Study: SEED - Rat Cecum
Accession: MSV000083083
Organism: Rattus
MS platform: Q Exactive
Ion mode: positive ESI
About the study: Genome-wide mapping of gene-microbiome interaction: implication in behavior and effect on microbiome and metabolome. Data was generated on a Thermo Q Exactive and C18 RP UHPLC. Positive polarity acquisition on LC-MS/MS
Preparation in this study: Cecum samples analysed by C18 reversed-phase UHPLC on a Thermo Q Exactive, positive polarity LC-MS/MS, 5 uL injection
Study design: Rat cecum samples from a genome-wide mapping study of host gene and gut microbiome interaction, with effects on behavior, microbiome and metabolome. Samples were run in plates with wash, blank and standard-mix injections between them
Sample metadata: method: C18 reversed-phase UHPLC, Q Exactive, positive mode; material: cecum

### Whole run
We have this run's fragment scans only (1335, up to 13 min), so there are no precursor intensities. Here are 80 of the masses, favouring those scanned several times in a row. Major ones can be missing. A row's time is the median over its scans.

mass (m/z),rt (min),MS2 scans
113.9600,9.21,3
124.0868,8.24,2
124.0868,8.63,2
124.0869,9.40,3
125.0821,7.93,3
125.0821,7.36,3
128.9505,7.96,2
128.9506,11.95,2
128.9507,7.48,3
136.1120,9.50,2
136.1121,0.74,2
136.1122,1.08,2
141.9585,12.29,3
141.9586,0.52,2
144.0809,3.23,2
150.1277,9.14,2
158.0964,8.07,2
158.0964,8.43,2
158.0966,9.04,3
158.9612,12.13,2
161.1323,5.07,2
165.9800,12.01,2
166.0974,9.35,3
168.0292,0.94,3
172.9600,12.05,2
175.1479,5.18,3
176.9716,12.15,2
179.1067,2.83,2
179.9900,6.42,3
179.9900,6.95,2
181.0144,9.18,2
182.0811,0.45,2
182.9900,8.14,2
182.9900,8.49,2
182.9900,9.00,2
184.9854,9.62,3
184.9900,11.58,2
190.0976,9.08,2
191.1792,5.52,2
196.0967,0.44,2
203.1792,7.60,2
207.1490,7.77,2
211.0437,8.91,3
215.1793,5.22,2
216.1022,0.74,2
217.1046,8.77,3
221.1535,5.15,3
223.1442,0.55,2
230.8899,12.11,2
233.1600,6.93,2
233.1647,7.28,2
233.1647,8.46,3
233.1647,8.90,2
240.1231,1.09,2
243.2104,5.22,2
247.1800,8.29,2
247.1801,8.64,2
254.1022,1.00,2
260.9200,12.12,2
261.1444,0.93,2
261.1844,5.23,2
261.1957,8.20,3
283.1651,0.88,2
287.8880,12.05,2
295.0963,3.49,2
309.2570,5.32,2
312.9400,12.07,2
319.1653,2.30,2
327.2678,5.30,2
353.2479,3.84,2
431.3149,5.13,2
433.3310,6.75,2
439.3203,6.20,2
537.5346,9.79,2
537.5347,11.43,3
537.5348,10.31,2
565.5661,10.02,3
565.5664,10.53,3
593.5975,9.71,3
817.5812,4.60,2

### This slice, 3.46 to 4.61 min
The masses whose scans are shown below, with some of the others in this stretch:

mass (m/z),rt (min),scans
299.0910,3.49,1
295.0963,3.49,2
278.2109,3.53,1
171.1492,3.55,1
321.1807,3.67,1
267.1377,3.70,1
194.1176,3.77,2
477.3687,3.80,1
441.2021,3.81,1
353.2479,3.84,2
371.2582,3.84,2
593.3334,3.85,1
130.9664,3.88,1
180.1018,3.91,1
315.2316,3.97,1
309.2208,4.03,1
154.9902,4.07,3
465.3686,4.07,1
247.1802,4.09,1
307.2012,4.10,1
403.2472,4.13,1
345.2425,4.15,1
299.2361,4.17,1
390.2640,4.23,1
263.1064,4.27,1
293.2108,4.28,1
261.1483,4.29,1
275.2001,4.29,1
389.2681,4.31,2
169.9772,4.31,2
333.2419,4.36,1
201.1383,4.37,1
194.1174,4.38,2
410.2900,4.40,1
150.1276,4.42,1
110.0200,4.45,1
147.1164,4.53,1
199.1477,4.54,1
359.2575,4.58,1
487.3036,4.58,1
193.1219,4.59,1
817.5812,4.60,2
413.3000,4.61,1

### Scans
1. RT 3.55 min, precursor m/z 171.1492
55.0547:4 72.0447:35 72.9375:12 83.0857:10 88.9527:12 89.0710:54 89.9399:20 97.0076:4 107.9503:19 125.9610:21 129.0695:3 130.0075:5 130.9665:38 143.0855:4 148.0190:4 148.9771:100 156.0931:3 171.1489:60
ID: Ion formula probably C9H19N2O+. Some main peaks are unassigned, so the spectrum may be mixed.

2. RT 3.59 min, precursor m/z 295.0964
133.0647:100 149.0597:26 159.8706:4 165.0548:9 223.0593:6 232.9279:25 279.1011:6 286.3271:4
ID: Ion formula probably C18H15O4+. Confidence 0.65.
Structure candidates for C18H14O4 [M+H]+, most likely first: (2-oxochromen-7-yl) 4-ethylbenzoate, CCc1ccc(C(=O)Oc2ccc3ccc(=O)oc3c2)cc1 (0.21) | (2-oxochromen-7-yl) 3,5-dimethylbenzoate, Cc1cc(C)cc(C(=O)Oc2ccc3ccc(=O)oc3c2)c1 (0.06) | Cc1ccc(C(=O)Oc2ccc3ccc(=O)oc3c2)c(C)c1 (in silico) (0.04) | (2-oxochromen-7-yl) 3,4-dimethylbenzoate, Cc1ccc(C(=O)Oc2ccc3ccc(=O)oc3c2)cc1C (0.03) | not listed (0.66)
Assigned peaks: 133.0647 = C9H9O+ | 149.0597 = C9H9O2+ | 165.0548 = C9H9O3+

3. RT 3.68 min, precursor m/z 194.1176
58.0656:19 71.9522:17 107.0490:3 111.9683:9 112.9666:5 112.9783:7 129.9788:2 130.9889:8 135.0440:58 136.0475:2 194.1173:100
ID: Likely formula C11H16NO2 ([M]+, ion C11H16NO2+). Confidence 0.81.
Structure candidates for C11H16NO2 [M]+, most likely first: (4-carboxyphenyl)methyl-trimethylazanium, C[N+](C)(C)Cc1ccc(C(=O)O)cc1 (0.48) | (3-carboxyphenyl)methyl-trimethylazanium, C[N+](C)(C)Cc1cccc(C(=O)O)c1 (0.03) | not listed (0.49)
Assigned peaks: 58.0656 = C3H8N+ | 107.0490 = C7H7O+ loss of C4H9NO | 135.0440 = C8H7O2+ loss of C3H9N | 194.1173 = precursor

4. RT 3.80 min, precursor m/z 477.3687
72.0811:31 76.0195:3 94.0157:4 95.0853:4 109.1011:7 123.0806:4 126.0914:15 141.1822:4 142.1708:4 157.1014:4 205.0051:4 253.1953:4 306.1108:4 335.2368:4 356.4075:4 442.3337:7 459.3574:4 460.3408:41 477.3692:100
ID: Likely formula C28H48N2O4 ([M+H]+, ion C28H49N2O4+). Confidence 0.75. Class: Steroids and steroid derivatives.
Structure candidates for C28H48N2O4 [M+H]+, most likely first: CC(CCC(=O)NCCCCN)C1CCC2C3C(=O)C(O)C4CC(O)CCC4(C)C3CCC12C (in silico) (0.11) | CC(CCC(=O)NCCCCN)C1CCC2C3C(O)CC4CC(=O)CCC4(C)C3CC(O)C12C (in silico) (0.05) | not listed (0.84)
Assigned peaks: 72.0811 = C4H10N+ | 95.0853 = C7H11+ | 109.1011 = C8H13+ | 123.0806 = C8H11O+ | 126.0914 = C7H12NO+ | 157.1014 = C12H13+ | 253.1953 = C19H25+ | 459.3574 = C28H47N2O3+ loss of H2O | 460.3408 = C28H46NO4+ loss of NH3 | 477.3692 = precursor

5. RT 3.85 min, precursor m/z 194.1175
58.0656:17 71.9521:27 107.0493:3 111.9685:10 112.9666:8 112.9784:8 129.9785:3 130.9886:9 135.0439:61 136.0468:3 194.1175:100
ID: Likely formula C11H16NO2 ([M]+, ion C11H16NO2+). Confidence 0.81.
Structure candidates for C11H16NO2 [M]+, most likely first: (4-carboxyphenyl)methyl-trimethylazanium, C[N+](C)(C)Cc1ccc(C(=O)O)cc1 (0.48) | (3-carboxyphenyl)methyl-trimethylazanium, C[N+](C)(C)Cc1cccc(C(=O)O)c1 (0.03) | not listed (0.49)
Assigned peaks: 58.0656 = C3H8N+ | 107.0493 = C7H7O+ loss of C4H9NO | 135.0439 = C8H7O2+ loss of C3H9N | 194.1175 = precursor

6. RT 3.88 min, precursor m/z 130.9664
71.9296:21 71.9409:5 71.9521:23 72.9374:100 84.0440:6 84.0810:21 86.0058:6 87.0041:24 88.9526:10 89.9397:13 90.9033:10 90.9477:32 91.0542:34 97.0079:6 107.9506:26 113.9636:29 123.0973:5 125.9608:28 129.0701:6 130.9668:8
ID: Likely inorganic or metal-containing ion. Confidence 0.80.

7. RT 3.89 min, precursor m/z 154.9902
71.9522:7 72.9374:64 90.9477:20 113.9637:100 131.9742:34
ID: Likely inorganic or metal-containing ion. Confidence 0.80.

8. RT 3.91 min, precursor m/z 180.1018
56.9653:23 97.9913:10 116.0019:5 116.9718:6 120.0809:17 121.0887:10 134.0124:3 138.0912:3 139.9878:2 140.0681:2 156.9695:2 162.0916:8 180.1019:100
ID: Composition C10H14NO2+; not identified further.

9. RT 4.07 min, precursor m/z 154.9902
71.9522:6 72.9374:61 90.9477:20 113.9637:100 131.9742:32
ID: Likely inorganic or metal-containing ion. Confidence 0.80.

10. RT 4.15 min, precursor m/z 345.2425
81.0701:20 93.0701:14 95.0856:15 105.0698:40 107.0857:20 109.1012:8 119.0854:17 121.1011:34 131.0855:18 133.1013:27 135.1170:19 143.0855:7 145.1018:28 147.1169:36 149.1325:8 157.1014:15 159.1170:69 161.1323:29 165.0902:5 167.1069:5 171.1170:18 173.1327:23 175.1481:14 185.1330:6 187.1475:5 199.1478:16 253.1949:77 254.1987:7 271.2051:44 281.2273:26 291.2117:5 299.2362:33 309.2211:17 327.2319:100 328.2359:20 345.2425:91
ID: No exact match. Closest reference: 3-alpha-7-beta-12-keto, CC(CCC(=O)O)C1CCC2C3C(O)CC4CC(O)CCC4(C)C3CC(=O)C12C ([M+H-2H2O]+ 371.2581), shifted by -26.0157 (-C2H2). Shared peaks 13, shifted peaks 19. Ion formula C22H33O3+. Treat the relationship as a lead only.
Assigned peaks: 81.0701 = C6H9+ | 93.0701 = C7H9+ | 95.0856 = C7H11+ | 105.0698 = C8H9+ | 107.0857 = C8H11+ | 109.1012 = C8H13+ | 119.0854 = C9H11+ | 121.1011 = C9H13+ | 131.0855 = C10H11+ | 133.1013 = C10H13+ | 135.1170 = C10H15+ | 143.0855 = C11H11+ | 145.1018 = C11H13+ | 147.1169 = C11H15+ | 149.1325 = C11H17+ | 157.1014 = C12H13+ | 159.1170 = C12H15+ | 161.1323 = C12H17+ | 165.0902 = C10H13O2+ | 171.1170 = C13H15+ | 173.1327 = C13H17+ | 175.1481 = C13H19+ | 185.1330 = C14H17+ | 187.1475 = C14H19+ | 199.1478 = C15H19+ | 253.1949 = C19H25+ loss of C3H8O3 | 281.2273 = C21H29+ loss of CH2O2 + H2O | 291.2117 = C22H27+ loss of 3 H2O | 299.2362 = C21H31O+ loss of CH2O2 | 309.2211 = C22H29O+ loss of 2 H2O | 327.2319 = C22H31O2+ loss of H2O | 345.2425 = precursor

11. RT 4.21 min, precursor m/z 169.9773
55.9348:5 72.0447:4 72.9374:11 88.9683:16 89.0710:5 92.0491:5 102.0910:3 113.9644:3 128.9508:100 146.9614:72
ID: Likely inorganic or metal-containing ion. Confidence 0.80.

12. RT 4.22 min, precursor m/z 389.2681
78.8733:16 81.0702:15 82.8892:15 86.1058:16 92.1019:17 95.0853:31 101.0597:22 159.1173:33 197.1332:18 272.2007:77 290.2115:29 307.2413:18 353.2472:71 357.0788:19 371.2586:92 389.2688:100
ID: Likely formula C24H36O4 ([M+H]+, ion C24H37O4+). Confidence 0.79. Class: Steroids and steroid derivatives.
Structure candidates for C24H36O4 [M+H]+, most likely first: 3,12-Diketocholanic acid, CC(CCC(=O)O)C1CCC2C3CCC4CC(=O)CCC4(C)C3CC(=O)C12C (0.22) | 9(11),(5beta)-Cholenic acid-3alpha-ol-12-one, CC(CCC(=O)O)C1CCC2C3CCC4CC(O)CCC4(C)C3=CC(=O)C12C (0.05) | CC12CCC3(CC1=CCC1C2CCC2(C)C1CCC21CCC(O)O1)OCCO3 (0.03) | 3,7-Diketocholanic acid, CC(CCC(=O)O)C1CCC2C3C(=O)CC4CC(=O)CCC4(C)C3CCC12C (0.03) | not listed (0.67)
Assigned peaks: 81.0702 = C6H9+ | 95.0853 = C7H11+ | 101.0597 = C5H9O2+ | 159.1173 = C12H15+ | 197.1332 = C15H17+ | 307.2413 = C23H31+ | 353.2472 = C24H33O2+ loss of 2 H2O | 371.2586 = C24H35O3+ loss of H2O | 389.2688 = precursor

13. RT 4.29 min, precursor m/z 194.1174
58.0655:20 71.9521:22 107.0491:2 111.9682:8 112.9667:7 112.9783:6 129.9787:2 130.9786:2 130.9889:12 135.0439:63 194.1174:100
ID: Likely formula C11H16NO2 ([M]+, ion C11H16NO2+). Confidence 0.81.
Structure candidates for C11H16NO2 [M]+, most likely first: (4-carboxyphenyl)methyl-trimethylazanium, C[N+](C)(C)Cc1ccc(C(=O)O)cc1 (0.48) | (3-carboxyphenyl)methyl-trimethylazanium, C[N+](C)(C)Cc1cccc(C(=O)O)c1 (0.03) | not listed (0.49)
Assigned peaks: 58.0655 = C3H8N+ | 135.0439 = C8H7O2+ loss of C3H9N | 194.1174 = precursor

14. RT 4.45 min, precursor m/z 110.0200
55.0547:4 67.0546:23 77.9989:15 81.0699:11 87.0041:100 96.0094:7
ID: Likely inorganic or metal-containing ion. A better scan would help confirm this. Confidence 0.90.

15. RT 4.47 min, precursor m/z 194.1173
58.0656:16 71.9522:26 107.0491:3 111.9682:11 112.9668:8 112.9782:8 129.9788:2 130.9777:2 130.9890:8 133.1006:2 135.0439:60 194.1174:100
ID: Likely formula C11H16NO2 ([M]+, ion C11H16NO2+). Confidence 0.81.
Structure candidates for C11H16NO2 [M]+, most likely first: (4-carboxyphenyl)methyl-trimethylazanium, C[N+](C)(C)Cc1ccc(C(=O)O)cc1 (0.48) | (3-carboxyphenyl)methyl-trimethylazanium, C[N+](C)(C)Cc1cccc(C(=O)O)c1 (0.03) | not listed (0.49)
Assigned peaks: 58.0656 = C3H8N+ | 107.0491 = C7H7O+ loss of C4H9NO | 135.0439 = C8H7O2+ loss of C3H9N | 194.1174 = precursor

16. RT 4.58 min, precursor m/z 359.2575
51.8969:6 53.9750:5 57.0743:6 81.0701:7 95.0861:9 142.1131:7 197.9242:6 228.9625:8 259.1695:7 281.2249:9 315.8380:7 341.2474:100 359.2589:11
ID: Composition C23H35O3+; not identified further. Confidence 0.92.
Assigned peaks: 81.0701 = C6H9+ | 95.0861 = C7H11+ | 259.1695 = C17H23O2+ | 341.2474 = C23H33O2+ loss of H2O | 359.2589 = precursor

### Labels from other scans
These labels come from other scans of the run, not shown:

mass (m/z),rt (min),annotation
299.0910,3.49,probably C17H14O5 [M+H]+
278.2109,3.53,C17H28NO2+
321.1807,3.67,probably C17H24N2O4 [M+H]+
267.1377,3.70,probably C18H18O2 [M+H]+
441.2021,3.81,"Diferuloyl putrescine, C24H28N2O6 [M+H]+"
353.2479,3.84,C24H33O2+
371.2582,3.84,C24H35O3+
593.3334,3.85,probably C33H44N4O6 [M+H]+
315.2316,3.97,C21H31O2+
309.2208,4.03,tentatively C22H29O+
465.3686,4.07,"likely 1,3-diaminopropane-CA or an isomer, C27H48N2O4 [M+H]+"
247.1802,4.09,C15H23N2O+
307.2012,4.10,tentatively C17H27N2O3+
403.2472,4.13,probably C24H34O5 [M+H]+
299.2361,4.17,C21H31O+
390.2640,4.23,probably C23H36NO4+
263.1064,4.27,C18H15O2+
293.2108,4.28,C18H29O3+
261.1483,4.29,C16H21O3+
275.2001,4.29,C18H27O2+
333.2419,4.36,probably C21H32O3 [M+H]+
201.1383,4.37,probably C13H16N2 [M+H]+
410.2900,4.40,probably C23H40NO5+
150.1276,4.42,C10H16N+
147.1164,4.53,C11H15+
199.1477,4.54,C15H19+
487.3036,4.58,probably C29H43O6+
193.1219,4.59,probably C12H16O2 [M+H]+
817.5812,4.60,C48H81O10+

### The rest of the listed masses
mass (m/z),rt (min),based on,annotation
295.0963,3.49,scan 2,tentatively C18H15O4+
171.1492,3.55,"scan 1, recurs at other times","tentatively C9H19N2O+ (the spectrum may be mixed) (perhaps background, or a peak's tail)"
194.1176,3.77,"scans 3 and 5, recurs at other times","probably C11H16NO2 [M]+ (perhaps background, or a peak's tail)"
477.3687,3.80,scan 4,probably C28H48N2O4 [M+H]+
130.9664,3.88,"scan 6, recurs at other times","probably an inorganic or metal-containing ion (perhaps background, or a peak's tail)"
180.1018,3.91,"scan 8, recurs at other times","probably C10H14NO2+ (perhaps background, or a peak's tail)"
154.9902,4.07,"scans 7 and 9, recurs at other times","probably an inorganic or metal-containing ion (perhaps background, or a peak's tail)"
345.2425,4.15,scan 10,C22H33O3+
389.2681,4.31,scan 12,probably C24H36O4 [M+H]+
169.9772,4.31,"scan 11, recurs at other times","probably an inorganic or metal-containing ion (perhaps background, or a peak's tail)"
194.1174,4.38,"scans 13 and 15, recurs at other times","probably C11H16NO2 [M]+ (perhaps background, or a peak's tail)"
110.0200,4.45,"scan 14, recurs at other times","probably an inorganic or metal-containing ion (perhaps background, or a peak's tail)"
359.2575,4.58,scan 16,C23H35O3+
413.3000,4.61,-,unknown